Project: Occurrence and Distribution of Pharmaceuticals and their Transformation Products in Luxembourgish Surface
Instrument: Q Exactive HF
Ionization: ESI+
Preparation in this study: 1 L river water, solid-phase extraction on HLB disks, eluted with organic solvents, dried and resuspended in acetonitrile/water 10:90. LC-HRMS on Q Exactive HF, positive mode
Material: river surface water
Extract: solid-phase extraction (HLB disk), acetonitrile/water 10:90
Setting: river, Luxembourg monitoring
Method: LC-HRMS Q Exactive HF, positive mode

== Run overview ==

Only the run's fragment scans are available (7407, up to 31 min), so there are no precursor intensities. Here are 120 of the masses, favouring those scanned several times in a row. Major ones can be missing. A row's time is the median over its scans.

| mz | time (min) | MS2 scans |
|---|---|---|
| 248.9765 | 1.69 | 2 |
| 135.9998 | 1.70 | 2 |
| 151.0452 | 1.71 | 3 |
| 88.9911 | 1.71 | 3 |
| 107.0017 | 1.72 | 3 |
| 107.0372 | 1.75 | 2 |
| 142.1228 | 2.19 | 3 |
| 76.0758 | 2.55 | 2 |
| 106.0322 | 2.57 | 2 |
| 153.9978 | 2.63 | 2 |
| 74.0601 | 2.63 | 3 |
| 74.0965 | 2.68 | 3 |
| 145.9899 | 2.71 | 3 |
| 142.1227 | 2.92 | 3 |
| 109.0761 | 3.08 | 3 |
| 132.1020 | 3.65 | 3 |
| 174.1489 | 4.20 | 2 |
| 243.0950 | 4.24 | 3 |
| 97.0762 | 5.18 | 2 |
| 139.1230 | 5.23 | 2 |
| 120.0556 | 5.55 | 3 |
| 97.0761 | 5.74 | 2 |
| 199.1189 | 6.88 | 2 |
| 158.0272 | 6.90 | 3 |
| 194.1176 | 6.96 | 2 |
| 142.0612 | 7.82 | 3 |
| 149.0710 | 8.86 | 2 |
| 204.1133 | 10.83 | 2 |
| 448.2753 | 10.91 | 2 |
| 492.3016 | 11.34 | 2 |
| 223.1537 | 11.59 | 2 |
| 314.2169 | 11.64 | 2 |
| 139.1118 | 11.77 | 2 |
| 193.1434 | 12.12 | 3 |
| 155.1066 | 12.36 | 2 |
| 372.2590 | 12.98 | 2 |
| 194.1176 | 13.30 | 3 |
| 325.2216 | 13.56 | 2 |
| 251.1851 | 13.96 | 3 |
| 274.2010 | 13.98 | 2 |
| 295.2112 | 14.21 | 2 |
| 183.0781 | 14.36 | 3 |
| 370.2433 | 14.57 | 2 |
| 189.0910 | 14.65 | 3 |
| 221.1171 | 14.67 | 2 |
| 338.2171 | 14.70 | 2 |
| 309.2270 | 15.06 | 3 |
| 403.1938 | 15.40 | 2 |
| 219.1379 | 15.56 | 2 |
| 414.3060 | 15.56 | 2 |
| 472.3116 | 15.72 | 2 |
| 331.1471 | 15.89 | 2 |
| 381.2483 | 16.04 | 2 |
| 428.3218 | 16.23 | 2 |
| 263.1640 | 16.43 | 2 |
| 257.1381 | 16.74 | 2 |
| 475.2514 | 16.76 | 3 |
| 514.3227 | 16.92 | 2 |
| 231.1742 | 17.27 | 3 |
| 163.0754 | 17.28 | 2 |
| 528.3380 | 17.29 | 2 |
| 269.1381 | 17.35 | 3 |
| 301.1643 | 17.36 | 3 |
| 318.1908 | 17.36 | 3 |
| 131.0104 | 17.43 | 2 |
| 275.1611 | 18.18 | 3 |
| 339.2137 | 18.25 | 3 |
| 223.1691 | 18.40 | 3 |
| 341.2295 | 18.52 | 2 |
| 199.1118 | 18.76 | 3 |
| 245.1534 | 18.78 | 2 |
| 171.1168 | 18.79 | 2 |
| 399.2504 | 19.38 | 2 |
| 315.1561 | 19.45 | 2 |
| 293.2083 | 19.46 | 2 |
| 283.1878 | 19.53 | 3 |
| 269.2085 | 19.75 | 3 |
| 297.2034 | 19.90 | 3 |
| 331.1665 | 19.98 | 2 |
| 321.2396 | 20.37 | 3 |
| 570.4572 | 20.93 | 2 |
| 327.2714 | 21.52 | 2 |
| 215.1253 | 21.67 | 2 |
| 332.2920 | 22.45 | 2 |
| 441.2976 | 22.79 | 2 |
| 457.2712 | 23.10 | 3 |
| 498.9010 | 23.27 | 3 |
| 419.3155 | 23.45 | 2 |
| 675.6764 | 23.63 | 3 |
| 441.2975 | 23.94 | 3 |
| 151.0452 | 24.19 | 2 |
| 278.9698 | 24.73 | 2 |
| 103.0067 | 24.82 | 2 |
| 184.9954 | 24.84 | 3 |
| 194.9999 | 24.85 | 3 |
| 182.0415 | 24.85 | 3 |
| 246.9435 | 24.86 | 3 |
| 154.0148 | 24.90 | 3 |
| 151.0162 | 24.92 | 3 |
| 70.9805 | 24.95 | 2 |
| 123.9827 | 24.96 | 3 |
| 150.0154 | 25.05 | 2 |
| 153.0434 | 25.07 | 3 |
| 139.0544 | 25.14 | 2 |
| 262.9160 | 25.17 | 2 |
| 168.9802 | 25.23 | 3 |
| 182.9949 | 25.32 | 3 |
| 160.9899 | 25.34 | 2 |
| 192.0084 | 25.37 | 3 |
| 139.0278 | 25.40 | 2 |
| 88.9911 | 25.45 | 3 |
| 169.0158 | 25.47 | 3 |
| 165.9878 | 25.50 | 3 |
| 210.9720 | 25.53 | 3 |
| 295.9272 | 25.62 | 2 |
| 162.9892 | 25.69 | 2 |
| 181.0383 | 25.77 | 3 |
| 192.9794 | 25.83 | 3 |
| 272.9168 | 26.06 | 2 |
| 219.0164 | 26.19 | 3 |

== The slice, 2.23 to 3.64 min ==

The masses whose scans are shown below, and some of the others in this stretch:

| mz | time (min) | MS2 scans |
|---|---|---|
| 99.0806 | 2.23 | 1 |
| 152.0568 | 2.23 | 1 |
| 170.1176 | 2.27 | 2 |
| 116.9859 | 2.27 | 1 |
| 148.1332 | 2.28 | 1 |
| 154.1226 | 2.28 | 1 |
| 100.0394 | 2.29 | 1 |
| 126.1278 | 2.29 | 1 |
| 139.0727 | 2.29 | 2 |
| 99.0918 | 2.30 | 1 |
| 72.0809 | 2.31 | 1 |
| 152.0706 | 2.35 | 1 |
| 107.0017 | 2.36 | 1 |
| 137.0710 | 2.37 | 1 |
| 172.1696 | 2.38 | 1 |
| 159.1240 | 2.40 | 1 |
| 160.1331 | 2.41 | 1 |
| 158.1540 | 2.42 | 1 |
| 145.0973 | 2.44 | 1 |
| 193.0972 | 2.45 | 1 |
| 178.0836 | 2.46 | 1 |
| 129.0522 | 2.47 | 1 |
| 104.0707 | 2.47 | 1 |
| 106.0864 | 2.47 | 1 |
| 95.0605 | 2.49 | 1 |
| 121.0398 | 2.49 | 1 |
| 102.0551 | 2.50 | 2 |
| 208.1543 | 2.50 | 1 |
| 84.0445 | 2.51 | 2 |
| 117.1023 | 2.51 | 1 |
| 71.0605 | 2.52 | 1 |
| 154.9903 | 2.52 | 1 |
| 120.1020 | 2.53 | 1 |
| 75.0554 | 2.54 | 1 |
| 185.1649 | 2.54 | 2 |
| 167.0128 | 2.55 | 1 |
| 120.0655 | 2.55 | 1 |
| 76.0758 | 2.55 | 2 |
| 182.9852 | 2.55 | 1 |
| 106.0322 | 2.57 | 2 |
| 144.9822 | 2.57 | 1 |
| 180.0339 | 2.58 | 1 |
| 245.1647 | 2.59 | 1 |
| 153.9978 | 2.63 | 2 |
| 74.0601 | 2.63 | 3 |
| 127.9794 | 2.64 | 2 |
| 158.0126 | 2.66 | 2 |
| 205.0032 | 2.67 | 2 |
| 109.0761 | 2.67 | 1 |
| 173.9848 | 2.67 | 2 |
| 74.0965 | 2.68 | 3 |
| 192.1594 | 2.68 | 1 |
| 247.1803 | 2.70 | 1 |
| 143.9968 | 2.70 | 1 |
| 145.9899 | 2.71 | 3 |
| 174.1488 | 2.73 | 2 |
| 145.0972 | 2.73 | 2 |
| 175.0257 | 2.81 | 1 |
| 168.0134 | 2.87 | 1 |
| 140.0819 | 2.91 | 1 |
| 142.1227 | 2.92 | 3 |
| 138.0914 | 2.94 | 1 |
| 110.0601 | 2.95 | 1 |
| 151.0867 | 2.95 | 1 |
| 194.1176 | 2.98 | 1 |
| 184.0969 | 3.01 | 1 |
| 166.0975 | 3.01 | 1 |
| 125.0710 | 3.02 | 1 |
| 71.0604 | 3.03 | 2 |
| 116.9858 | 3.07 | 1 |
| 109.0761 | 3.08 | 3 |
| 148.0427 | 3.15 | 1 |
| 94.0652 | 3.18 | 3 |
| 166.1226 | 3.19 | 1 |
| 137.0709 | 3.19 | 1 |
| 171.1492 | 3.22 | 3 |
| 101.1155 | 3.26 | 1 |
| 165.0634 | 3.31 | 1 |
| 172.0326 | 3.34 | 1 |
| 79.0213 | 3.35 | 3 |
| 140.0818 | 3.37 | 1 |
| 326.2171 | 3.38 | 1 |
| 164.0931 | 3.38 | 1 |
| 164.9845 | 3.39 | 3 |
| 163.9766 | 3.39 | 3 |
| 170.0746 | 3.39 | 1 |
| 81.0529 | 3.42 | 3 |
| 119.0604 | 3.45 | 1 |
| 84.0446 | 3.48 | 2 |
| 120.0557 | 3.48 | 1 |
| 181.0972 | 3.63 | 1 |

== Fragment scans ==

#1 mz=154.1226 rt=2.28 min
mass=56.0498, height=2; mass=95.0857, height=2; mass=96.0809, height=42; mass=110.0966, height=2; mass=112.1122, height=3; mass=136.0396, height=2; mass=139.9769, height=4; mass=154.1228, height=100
Composition C9H16NO+; not identified further. Confidence 1.00.
Peak assignments: 56.0498 = C3H6N+ | 95.0857 = C7H11+ | 96.0809 = C6H10N+ | 110.0966 = C7H12N+ | 112.1122 = C7H14N+ | 154.1228 = precursor

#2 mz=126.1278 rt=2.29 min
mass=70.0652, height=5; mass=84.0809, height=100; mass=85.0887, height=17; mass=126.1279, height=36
Composition C8H16N+; not identified further. Confidence 1.00. Likely class: Organonitrogen compounds.
Structure candidates for C8H16N [M]+, most likely first: dimethyl-bis(prop-2-enyl)azanium, C=CC[N+](C)(C)CC=C: 0.40 | something else: 0.60
Peak assignments: 70.0652 = C4H8N+ | 84.0809 = C5H10N+ | 126.1279 = precursor

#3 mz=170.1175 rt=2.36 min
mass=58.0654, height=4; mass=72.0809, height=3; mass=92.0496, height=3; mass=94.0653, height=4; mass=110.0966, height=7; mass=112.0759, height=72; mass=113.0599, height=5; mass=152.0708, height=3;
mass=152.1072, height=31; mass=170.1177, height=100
C9H16NO2+; most likely C9H15NO2 as [M+H]+. No structure assigned. Confidence 0.85.
Peak assignments: 58.0654 = C3H8N+ | 72.0809 = C4H10N+ | 92.0496 = C6H6N+ | 94.0653 = C6H8N+ | 110.0966 = C7H12N+ | 112.0759 = C6H10NO+ | 113.0599 = C6H9O2+ | 152.1072 = C9H14NO+ | 170.1177 = precursor

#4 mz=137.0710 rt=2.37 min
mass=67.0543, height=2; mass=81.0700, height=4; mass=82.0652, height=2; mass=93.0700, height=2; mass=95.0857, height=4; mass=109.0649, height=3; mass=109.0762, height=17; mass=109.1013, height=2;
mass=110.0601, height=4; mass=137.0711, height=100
Composition C7H9N2O+; not identified further. Confidence 1.00.
Peak assignments: 67.0543 = C5H7+ | 81.0700 = C6H9+ | 82.0652 = C5H8N+ | 109.0762 = C6H9N2+ | 110.0601 = C6H8NO+ | 137.0711 = precursor

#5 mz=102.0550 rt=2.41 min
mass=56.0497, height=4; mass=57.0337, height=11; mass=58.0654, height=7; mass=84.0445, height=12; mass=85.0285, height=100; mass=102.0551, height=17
Composition C4H8NO2+; not identified further. Confidence 1.00.
Peak assignments: 56.0497 = C3H6N+ | 57.0337 = C3H5O+ | 58.0654 = C3H8N+ | 84.0445 = C4H6NO+ | 85.0285 = C4H5O2+ | 102.0551 = precursor

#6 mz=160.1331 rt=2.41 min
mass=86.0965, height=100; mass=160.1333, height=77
Composition C8H18NO2+; not identified further. Confidence 1.00.
Peak assignments: 86.0965 = C5H12N+ | 160.1333 = precursor

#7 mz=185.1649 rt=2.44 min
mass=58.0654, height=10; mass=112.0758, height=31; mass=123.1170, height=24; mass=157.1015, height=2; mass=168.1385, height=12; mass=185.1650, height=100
Composition C10H21N2O+; not identified further. Confidence 1.00.
Peak assignments: 58.0654 = C3H8N+ | 112.0758 = C6H10NO+ | 123.1170 = C9H15+ | 168.1385 = C10H18NO+ | 185.1650 = precursor

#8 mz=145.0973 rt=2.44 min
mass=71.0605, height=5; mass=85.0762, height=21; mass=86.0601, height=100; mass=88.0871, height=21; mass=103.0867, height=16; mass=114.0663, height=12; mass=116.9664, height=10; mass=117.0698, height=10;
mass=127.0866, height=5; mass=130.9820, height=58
C6H13N2O2+; most likely C6H12N2O2 as [M+H]+. No structure assigned. Confidence 0.94. Likely class: Carboxylic acids and derivatives.
Structure candidates for C6H12N2O2 [M+H]+, most likely first: N,N'-Diacetylethylenediamine, CC(=O)NCCNC(C)=O: 0.48 | something else: 0.52
Peak assignments: 71.0605 = C3H7N2+ | 85.0762 = C4H9N2+ | 86.0601 = C4H8NO+ | 103.0867 = C4H11N2O+ | 127.0866 = C6H11N2O+

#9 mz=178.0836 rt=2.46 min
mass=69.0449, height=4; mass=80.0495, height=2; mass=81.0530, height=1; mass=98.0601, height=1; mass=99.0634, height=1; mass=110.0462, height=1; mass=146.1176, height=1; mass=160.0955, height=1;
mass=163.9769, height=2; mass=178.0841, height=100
Low-mass fragments fit 98.0601 C5H8NO+, 80.0495 C5H6N+, 69.0449 C3H5N2+. No formula scored well. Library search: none.

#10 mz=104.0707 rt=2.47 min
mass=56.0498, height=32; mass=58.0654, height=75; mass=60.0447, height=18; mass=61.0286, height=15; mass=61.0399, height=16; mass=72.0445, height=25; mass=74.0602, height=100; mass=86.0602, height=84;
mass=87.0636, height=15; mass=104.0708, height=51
C4H10NO2+; most likely C4H9NO2 as [M+H]+. No structure assigned. Confidence 0.98.
Structure candidates for C4H9NO2 [M+H]+, most likely first: [3-(hydroxymethyl)aziridin-2-yl]methanol, OCC1NC1CO: 0.07 | 2-(2-hydroxyethylamino)acetaldehyde, O=CCNCCO: 0.05 | something else: 0.88
Peak assignments: 56.0498 = C3H6N+ | 58.0654 = C3H8N+ | 60.0447 = C2H6NO+ | 61.0286 = C2H5O2+ | 72.0445 = C3H6NO+ | 74.0602 = C3H8NO+ | 86.0602 = C4H8NO+ | 104.0708 = precursor

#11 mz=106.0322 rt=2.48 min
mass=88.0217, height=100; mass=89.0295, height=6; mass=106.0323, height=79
C3H8NOS+; most likely C3H7NOS as [M+H]+. No structure assigned. Confidence 0.96.
Peak assignments: 88.0217 = C3H6NS+ | 106.0323 = precursor

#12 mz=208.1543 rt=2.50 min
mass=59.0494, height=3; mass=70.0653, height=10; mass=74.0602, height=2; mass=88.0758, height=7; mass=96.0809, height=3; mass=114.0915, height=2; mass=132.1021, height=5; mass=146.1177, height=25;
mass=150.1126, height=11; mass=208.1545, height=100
Composition C9H22NO4+; not identified further. Confidence 1.00.
Structure candidates for C9H22NO4 [M]+, most likely first: tris(2-hydroxyethyl)-(2-hydroxypropyl)azanium, CC(O)C[N+](CCO)(CCO)CCO: 0.19 | something else: 0.81
Peak assignments: 59.0494 = C3H7O+ | 70.0653 = C4H8N+ | 74.0602 = C3H8NO+ | 88.0758 = C4H10NO+ | 96.0809 = C6H10N+ | 114.0915 = C6H12NO+ | 132.1021 = C6H14NO2+ | 146.1177 = C7H16NO2+ | 150.1126 = C6H16NO3+ | 208.1545 = precursor

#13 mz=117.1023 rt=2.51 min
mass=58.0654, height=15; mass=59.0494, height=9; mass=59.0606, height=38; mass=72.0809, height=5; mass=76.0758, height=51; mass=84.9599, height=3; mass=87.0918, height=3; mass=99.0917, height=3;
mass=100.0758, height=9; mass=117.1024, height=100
Composition C5H13N2O+; not identified further. Confidence 1.00.
Peak assignments: 58.0654 = C3H8N+ | 59.0494 = C3H7O+ | 59.0606 = C2H7N2+ | 72.0809 = C4H10N+ | 76.0758 = C3H10NO+ | 87.0918 = C4H11N2+ | 99.0917 = C5H11N2+ | 100.0758 = C5H10NO+ | 117.1024 = precursor

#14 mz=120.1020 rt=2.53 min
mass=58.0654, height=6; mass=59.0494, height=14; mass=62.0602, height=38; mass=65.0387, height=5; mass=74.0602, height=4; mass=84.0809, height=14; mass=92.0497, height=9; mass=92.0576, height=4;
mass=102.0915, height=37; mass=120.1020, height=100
C5H14NO2+; most likely C5H13NO2 as [M+H]+. No structure assigned. Confidence 0.99. Likely class: Organonitrogen compounds.
Structure candidates for C5H13NO2 [M+H]+, most likely first: 2-(2-hydroxyethylamino)propan-1-ol, CC(CO)NCCO: 0.41 | 1-(2-hydroxyethylamino)propan-1-ol, CCC(O)NCCO: 0.03 | something else: 0.56
Peak assignments: 58.0654 = C3H8N+ | 59.0494 = C3H7O+ | 62.0602 = C2H8NO+ | 74.0602 = C3H8NO+ | 84.0809 = C5H10N+ | 102.0915 = C5H12NO+ | 120.1020 = precursor

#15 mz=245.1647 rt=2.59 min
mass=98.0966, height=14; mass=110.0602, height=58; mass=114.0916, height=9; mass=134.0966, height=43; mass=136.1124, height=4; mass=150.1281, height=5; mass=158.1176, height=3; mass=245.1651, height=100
C15H21N2O+; most likely C15H20N2O as [M+H]+. No structure assigned. Confidence 0.84.
Structure candidates for C15H20N2O [M+H]+, most likely first: Thermopsine, O=c1cccc2n1CC1CC2CN2CCCCC12: 0.12 | O=C1C=CN2CC3CC(CN4CCCC=C34)C2C1 (in silico): 0.05 | something else: 0.83
Peak assignments: 98.0966 = C6H12N+ | 110.0602 = C6H8NO+ | 114.0916 = C6H12NO+ | 134.0966 = C9H12N+ | 136.1124 = C9H14N+ | 150.1281 = C10H16N+ | 245.1651 = precursor

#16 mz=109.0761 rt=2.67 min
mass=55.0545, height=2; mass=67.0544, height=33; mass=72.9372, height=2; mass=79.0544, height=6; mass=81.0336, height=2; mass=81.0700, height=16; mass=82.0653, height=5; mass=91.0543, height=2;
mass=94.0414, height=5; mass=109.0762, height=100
Composition C6H9N2+; not identified further. Confidence 1.00. Likely class: Diazines.
Peak assignments: 55.0545 = C4H7+ | 67.0544 = C5H7+ | 82.0653 = C5H8N+ | 109.0762 = precursor

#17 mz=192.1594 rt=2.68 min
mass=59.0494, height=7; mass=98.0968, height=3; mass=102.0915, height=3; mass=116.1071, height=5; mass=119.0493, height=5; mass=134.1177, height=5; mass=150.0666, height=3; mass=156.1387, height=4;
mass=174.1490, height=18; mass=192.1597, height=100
C9H22NO3+; most likely C9H21NO3 as [M+H]+. No structure assigned. Confidence 0.96. Likely class: Organonitrogen compounds.
Structure candidates for C9H21NO3 [M+H]+, most likely first: Triisopropanolamine, CC(O)CN(CC(C)O)CC(C)O: 0.37 | something else: 0.63
Peak assignments: 59.0494 = C3H7O+ | 98.0968 = C6H12N+ | 102.0915 = C5H12NO+ | 116.1071 = C6H14NO+ | 134.1177 = C6H16NO2+ | 156.1387 = C9H18NO+ | 174.1490 = C9H20NO2+ | 192.1597 = precursor

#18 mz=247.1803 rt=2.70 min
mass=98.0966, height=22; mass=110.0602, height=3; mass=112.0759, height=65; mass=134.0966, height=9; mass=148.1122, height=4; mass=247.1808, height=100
[M+H]+ of C15H22N2O; a weak lead is Multiflorine, O=C1C=CN2CC3CC(CN4CCCCC34)C2C1 or something close to it. Confidence 0.64.
Structure candidates for C15H22N2O [M+H]+, most likely first: Multiflorine, O=C1C=CN2CC3CC(CN4CCCCC34)C2C1: 0.50 | 7,13-diazatetracyclo[7.7.1.02,7.013,17]heptadec-14-en-6-one, O=C1CCCC2C3CC=CN4CCCC(CN12)C34: 0.06 | 7,15-diazatetracyclo[7.7.1.02,7.010,15]heptadec-3-en-6-one, O=C1CC=CC2C3CC(CN12)C1CCCCN1C3 (in silico): 0.05 | C=CCCN1CC2CC(C1)C1CC(=O)C=CN1C2: 0.05 | something else: 0.34
Peak assignments: 98.0966 = C6H12N+ | 110.0602 = C6H8NO+ | 112.0759 = C6H10NO+ | 134.0966 = C9H12N+ | 148.1122 = C10H14N+ | 247.1808 = precursor

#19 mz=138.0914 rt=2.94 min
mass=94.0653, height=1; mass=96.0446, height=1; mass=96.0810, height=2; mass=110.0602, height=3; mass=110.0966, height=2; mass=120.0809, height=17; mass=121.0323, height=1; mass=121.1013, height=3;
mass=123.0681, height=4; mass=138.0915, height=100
Composition C8H12NO+; not identified further. Confidence 1.00.
Peak assignments: 94.0653 = C6H8N+ | 96.0446 = C5H6NO+ | 96.0810 = C6H10N+ | 110.0602 = C6H8NO+ | 110.0966 = C7H12N+ | 120.0809 = C8H10N+ | 123.0681 = C7H9NO+• | 138.0915 = precursor

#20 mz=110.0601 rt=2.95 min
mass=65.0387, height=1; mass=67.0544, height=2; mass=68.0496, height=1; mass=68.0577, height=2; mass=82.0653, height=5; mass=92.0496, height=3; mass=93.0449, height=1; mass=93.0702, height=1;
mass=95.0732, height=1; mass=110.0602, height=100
C6H8NO+; most likely C6H7NO as [M+H]+. No structure assigned. Confidence 0.81.
Peak assignments: 65.0387 = C5H5+ | 67.0544 = C5H7+ | 68.0496 = C4H6N+ | 82.0653 = C5H8N+ | 92.0496 = C6H6N+ | 110.0602 = precursor

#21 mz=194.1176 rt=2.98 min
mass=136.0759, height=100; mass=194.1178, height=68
C11H16NO2+; most likely C11H15NO2 as [M+H]+. No structure assigned. Confidence 0.91.
Structure candidates for C11H15NO2 [M+H]+, most likely first: 4-(4-methoxyanilino)butan-2-one, COc1ccc(NCCC(C)=O)cc1: 0.15 | something else: 0.85
Peak assignments: 136.0759 = C8H10NO+ | 194.1178 = precursor

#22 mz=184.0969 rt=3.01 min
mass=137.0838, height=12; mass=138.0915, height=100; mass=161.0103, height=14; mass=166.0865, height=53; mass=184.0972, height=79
Composition C9H14NO3+; not identified further. Confidence 0.99.
Peak assignments: 137.0838 = C8H11NO+• | 138.0915 = C8H12NO+ | 166.0865 = C9H12NO2+ | 184.0972 = precursor

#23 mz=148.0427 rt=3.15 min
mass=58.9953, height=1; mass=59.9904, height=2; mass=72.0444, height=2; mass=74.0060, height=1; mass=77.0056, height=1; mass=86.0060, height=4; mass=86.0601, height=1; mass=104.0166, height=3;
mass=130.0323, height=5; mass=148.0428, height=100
Composition C5H10NO2S+; not identified further. Confidence 0.98.
Peak assignments: 58.9953 = C2H3S+ | 59.9904 = CH2NS+ | 72.0444 = C3H6NO+ | 74.0060 = C2H4NS+ | 77.0056 = C2H5OS+ | 86.0060 = C3H4NS+ | 86.0601 = C4H8NO+ | 104.0166 = C3H6NOS+ | 130.0323 = C5H8NOS+ | 148.0428 = precursor

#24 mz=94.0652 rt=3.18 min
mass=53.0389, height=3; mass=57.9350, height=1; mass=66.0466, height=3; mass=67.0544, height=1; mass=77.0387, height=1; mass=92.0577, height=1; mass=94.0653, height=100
Composition C6H8N+; not identified further. Confidence 1.00. Likely class: Benzene and substituted derivatives.
Peak assignments: 53.0389 = C4H5+ | 67.0544 = C5H7+ | 77.0387 = C6H5+ | 94.0653 = precursor

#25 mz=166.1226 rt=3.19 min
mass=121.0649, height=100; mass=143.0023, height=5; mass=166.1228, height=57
Composition C10H16NO+; not identified further. Confidence 1.00.
Peak assignments: 121.0649 = C8H9O+ | 166.1228 = precursor

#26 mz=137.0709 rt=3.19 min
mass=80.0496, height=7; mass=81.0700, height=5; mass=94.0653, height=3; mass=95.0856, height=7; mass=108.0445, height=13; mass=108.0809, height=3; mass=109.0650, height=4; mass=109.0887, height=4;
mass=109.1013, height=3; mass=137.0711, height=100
Composition C7H9N2O+; not identified further. Confidence 1.00.
Peak assignments: 80.0496 = C5H6N+ | 81.0700 = C6H9+ | 94.0653 = C6H8N+ | 108.0445 = C6H6NO+ | 137.0711 = precursor

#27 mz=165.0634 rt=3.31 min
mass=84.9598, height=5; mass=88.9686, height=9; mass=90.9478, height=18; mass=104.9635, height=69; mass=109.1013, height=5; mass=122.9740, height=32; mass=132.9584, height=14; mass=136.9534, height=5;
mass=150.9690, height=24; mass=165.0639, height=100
Composition C6H10N2NaO2+; not identified further. This ion alone may not settle the call.

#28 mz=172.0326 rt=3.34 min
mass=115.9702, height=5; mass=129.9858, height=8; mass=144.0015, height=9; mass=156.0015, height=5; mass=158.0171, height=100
Reads as metal adduct ion. Confidence 0.56.

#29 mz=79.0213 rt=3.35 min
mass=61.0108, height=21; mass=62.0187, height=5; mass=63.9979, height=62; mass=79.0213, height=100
Best structure, with high confidence: Dimethyl sulfoxide, C[S+](C)[O-] (C2H6OS, [M+H]+). Confidence 0.90.
Structure candidates for C2H6OS [M+H]+, most likely first: Dimethyl sulfoxide, C[S+](C)[O-]: 0.90 | something else: 0.10
Peak assignments: 61.0108 = C2H5S+ | 79.0213 = precursor

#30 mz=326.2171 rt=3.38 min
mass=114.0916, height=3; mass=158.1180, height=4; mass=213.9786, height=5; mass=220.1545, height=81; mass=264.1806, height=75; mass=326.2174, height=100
Tentatively OCCOCCOCCN(CCOCCO)CCOCCO (C14H31NO7, [M+H]+). Confidence 0.68. Likely class: Benzene and substituted derivatives.
Structure candidates for C14H31NO7 [M+H]+, most likely first: OCCOCCOCCN(CCOCCO)CCOCCO: 0.68 | 2-[bis[2-[2-(2-hydroxyethoxy)ethoxy]ethyl]amino]ethanol, OCCOCCOCCN(CCO)CCOCCOCCO: 0.09 | something else: 0.23
Peak assignments: 114.0916 = C6H12NO+ | 158.1180 = C8H16NO2+ | 220.1545 = C10H22NO4+ | 264.1806 = C12H26NO5+ | 326.2174 = precursor

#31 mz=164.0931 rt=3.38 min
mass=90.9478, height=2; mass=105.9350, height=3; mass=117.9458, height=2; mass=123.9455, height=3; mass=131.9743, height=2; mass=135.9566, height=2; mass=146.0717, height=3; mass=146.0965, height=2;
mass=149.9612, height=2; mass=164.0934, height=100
No formula scored well. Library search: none.

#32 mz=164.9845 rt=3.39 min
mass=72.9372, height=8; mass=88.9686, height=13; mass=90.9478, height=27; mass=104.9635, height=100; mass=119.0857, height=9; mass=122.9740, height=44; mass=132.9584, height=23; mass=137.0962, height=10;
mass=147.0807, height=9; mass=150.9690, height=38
Reads as iron adduct ion (FeC3H9O4+). Confidence 0.97.

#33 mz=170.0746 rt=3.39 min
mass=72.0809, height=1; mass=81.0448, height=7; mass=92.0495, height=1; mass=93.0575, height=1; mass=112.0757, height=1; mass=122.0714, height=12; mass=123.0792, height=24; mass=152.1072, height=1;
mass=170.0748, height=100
C7H12N3S+; most likely C7H11N3S as [M+H]+. No structure assigned. Confidence 0.75. Likely class: Diazines.
Structure candidates for C7H11N3S [M+H]+, most likely first: 2-methyl-5-(methylsulfanylmethyl)pyrimidin-4-amine, CSCc1cnc(C)nc1N: 0.47 | something else: 0.53
Peak assignments: 72.0809 = C4H10N+ | 81.0448 = C4H5N2+ | 92.0495 = C6H6N+ | 122.0714 = C6H8N3+ | 123.0792 = C6H9N3+• | 170.0748 = precursor

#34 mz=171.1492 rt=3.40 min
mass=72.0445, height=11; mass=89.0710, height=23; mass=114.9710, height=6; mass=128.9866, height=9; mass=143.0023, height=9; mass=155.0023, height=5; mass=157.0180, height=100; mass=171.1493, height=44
Tentative composition C9H19N2O+. Some main peaks are unassigned, so the spectrum may be mixed.

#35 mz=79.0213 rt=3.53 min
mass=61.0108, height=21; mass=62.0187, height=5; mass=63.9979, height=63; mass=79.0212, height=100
Best structure, with high confidence: Dimethyl sulfoxide, C[S+](C)[O-] (C2H6OS, [M+H]+). Confidence 0.90.
Structure candidates for C2H6OS [M+H]+, most likely first: Dimethyl sulfoxide, C[S+](C)[O-]: 0.90 | something else: 0.10
Peak assignments: 61.0108 = C2H5S+ | 79.0212 = precursor

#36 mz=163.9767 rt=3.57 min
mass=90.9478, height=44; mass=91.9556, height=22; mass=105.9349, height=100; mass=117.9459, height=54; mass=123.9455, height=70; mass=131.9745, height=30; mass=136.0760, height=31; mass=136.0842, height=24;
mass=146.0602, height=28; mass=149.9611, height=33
Reads as inorganic or metal-containing ion. Confidence 0.80.

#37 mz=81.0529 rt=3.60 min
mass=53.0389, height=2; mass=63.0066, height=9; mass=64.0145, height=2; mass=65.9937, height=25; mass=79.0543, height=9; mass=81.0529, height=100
Tentative composition C5H6N+. The selected precursor is its M+1 isotope peak.

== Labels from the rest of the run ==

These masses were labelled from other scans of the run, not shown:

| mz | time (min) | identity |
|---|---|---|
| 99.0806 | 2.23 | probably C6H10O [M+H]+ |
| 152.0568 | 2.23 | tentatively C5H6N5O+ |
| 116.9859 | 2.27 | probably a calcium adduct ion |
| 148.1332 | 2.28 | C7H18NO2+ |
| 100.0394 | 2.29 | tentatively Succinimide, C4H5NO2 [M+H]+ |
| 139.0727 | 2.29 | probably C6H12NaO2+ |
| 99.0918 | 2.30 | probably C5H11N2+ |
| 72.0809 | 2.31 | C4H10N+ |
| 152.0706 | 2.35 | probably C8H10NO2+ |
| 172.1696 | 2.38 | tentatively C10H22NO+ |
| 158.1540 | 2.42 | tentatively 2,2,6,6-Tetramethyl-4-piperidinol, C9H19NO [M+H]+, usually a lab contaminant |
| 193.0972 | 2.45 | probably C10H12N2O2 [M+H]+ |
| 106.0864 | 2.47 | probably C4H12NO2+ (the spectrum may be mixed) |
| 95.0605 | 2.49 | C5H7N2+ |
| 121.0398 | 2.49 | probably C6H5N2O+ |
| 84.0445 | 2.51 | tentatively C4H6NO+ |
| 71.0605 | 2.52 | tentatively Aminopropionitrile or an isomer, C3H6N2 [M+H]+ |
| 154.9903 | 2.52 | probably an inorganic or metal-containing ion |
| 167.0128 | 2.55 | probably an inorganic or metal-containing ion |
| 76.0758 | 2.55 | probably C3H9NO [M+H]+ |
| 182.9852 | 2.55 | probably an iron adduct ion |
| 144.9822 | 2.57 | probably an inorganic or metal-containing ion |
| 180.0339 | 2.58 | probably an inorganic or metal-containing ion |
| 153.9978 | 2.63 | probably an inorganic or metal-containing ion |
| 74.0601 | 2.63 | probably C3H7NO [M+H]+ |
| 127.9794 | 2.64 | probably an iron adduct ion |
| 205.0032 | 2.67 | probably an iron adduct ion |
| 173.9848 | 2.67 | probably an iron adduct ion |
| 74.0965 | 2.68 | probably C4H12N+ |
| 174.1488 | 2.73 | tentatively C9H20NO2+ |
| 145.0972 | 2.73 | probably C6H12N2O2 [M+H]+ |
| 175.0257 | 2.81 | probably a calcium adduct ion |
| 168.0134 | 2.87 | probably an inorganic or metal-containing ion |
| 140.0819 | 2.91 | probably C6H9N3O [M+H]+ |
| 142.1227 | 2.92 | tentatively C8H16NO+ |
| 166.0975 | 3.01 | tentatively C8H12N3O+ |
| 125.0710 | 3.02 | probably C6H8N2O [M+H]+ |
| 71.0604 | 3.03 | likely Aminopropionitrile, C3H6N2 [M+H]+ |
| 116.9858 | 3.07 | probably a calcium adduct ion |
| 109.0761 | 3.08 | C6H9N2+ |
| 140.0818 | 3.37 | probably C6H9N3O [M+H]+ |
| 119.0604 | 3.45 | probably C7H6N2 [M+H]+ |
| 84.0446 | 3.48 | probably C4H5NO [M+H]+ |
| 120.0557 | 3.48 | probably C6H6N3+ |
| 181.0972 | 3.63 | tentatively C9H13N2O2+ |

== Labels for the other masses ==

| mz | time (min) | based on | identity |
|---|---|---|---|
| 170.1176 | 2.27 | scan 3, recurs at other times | probably C9H15NO2 [M+H]+ (perhaps background, or a peak's tail) |
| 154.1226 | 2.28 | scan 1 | C9H16NO+ |
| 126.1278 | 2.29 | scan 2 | C8H16N+ |
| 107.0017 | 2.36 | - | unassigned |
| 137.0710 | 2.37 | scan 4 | C7H9N2O+ |
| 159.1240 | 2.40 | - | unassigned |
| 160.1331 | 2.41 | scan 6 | C8H18NO2+ |
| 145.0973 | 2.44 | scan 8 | probably C6H12N2O2 [M+H]+ |
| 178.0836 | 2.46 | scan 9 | unassigned |
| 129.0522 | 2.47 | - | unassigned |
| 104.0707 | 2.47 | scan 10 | probably C4H9NO2 [M+H]+ |
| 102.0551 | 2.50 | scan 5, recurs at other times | C4H8NO2+ (perhaps background, or a peak's tail) |
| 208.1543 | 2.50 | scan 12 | C9H22NO4+ |
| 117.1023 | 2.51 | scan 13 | C5H13N2O+ |
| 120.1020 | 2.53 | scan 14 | probably C5H13NO2 [M+H]+ |
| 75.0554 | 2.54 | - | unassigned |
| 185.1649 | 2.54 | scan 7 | C10H21N2O+ |
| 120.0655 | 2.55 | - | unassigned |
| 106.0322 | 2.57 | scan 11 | probably C3H7NOS [M+H]+ |
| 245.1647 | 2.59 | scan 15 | probably C15H20N2O [M+H]+ |
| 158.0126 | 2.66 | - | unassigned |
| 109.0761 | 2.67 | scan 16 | C6H9N2+ |
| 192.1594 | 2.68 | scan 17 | probably C9H21NO3 [M+H]+ |
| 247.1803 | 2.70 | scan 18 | tentatively Multiflorine or an isomer, C15H22N2O [M+H]+ |
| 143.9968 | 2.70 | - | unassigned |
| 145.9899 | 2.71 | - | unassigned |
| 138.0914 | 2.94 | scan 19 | C8H12NO+ |
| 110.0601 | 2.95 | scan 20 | probably C6H7NO [M+H]+ |
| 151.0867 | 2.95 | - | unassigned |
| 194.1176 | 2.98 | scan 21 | probably C11H15NO2 [M+H]+ |
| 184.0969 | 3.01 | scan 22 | C9H14NO3+ |
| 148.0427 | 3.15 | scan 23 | C5H10NO2S+ |
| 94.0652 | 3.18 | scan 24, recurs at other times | C6H8N+ (perhaps background, or a peak's tail) |
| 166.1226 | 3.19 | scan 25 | C10H16NO+ |
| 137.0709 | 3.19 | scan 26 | C7H9N2O+ |
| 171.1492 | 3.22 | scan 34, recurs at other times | tentatively C9H19N2O+ (the spectrum may be mixed) (perhaps background, or a peak's tail) |
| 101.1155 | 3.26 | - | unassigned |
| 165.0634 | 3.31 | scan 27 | probably C6H10N2NaO2+ |
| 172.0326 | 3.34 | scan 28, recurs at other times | probably a metal adduct ion (perhaps background, or a peak's tail) |
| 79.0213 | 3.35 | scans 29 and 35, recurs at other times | Dimethyl sulfoxide, C2H6OS [M+H]+, usually a lab contaminant (perhaps background, or a peak's tail) |
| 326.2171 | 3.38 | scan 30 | tentatively OCCOCCOCCN(CCOCCO)CCOCCO, C14H31NO7 [M+H]+, usually a lab contaminant |
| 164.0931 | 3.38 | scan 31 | unassigned |
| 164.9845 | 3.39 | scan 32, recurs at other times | probably an iron adduct ion (perhaps background, or a peak's tail) |
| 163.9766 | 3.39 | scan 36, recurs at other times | probably an inorganic or metal-containing ion (perhaps background, or a peak's tail) |
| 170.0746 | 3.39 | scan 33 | probably C7H11N3S [M+H]+ |
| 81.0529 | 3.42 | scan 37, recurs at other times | perhaps an isotope peak of C5H6N+ (perhaps background, or a peak's tail) |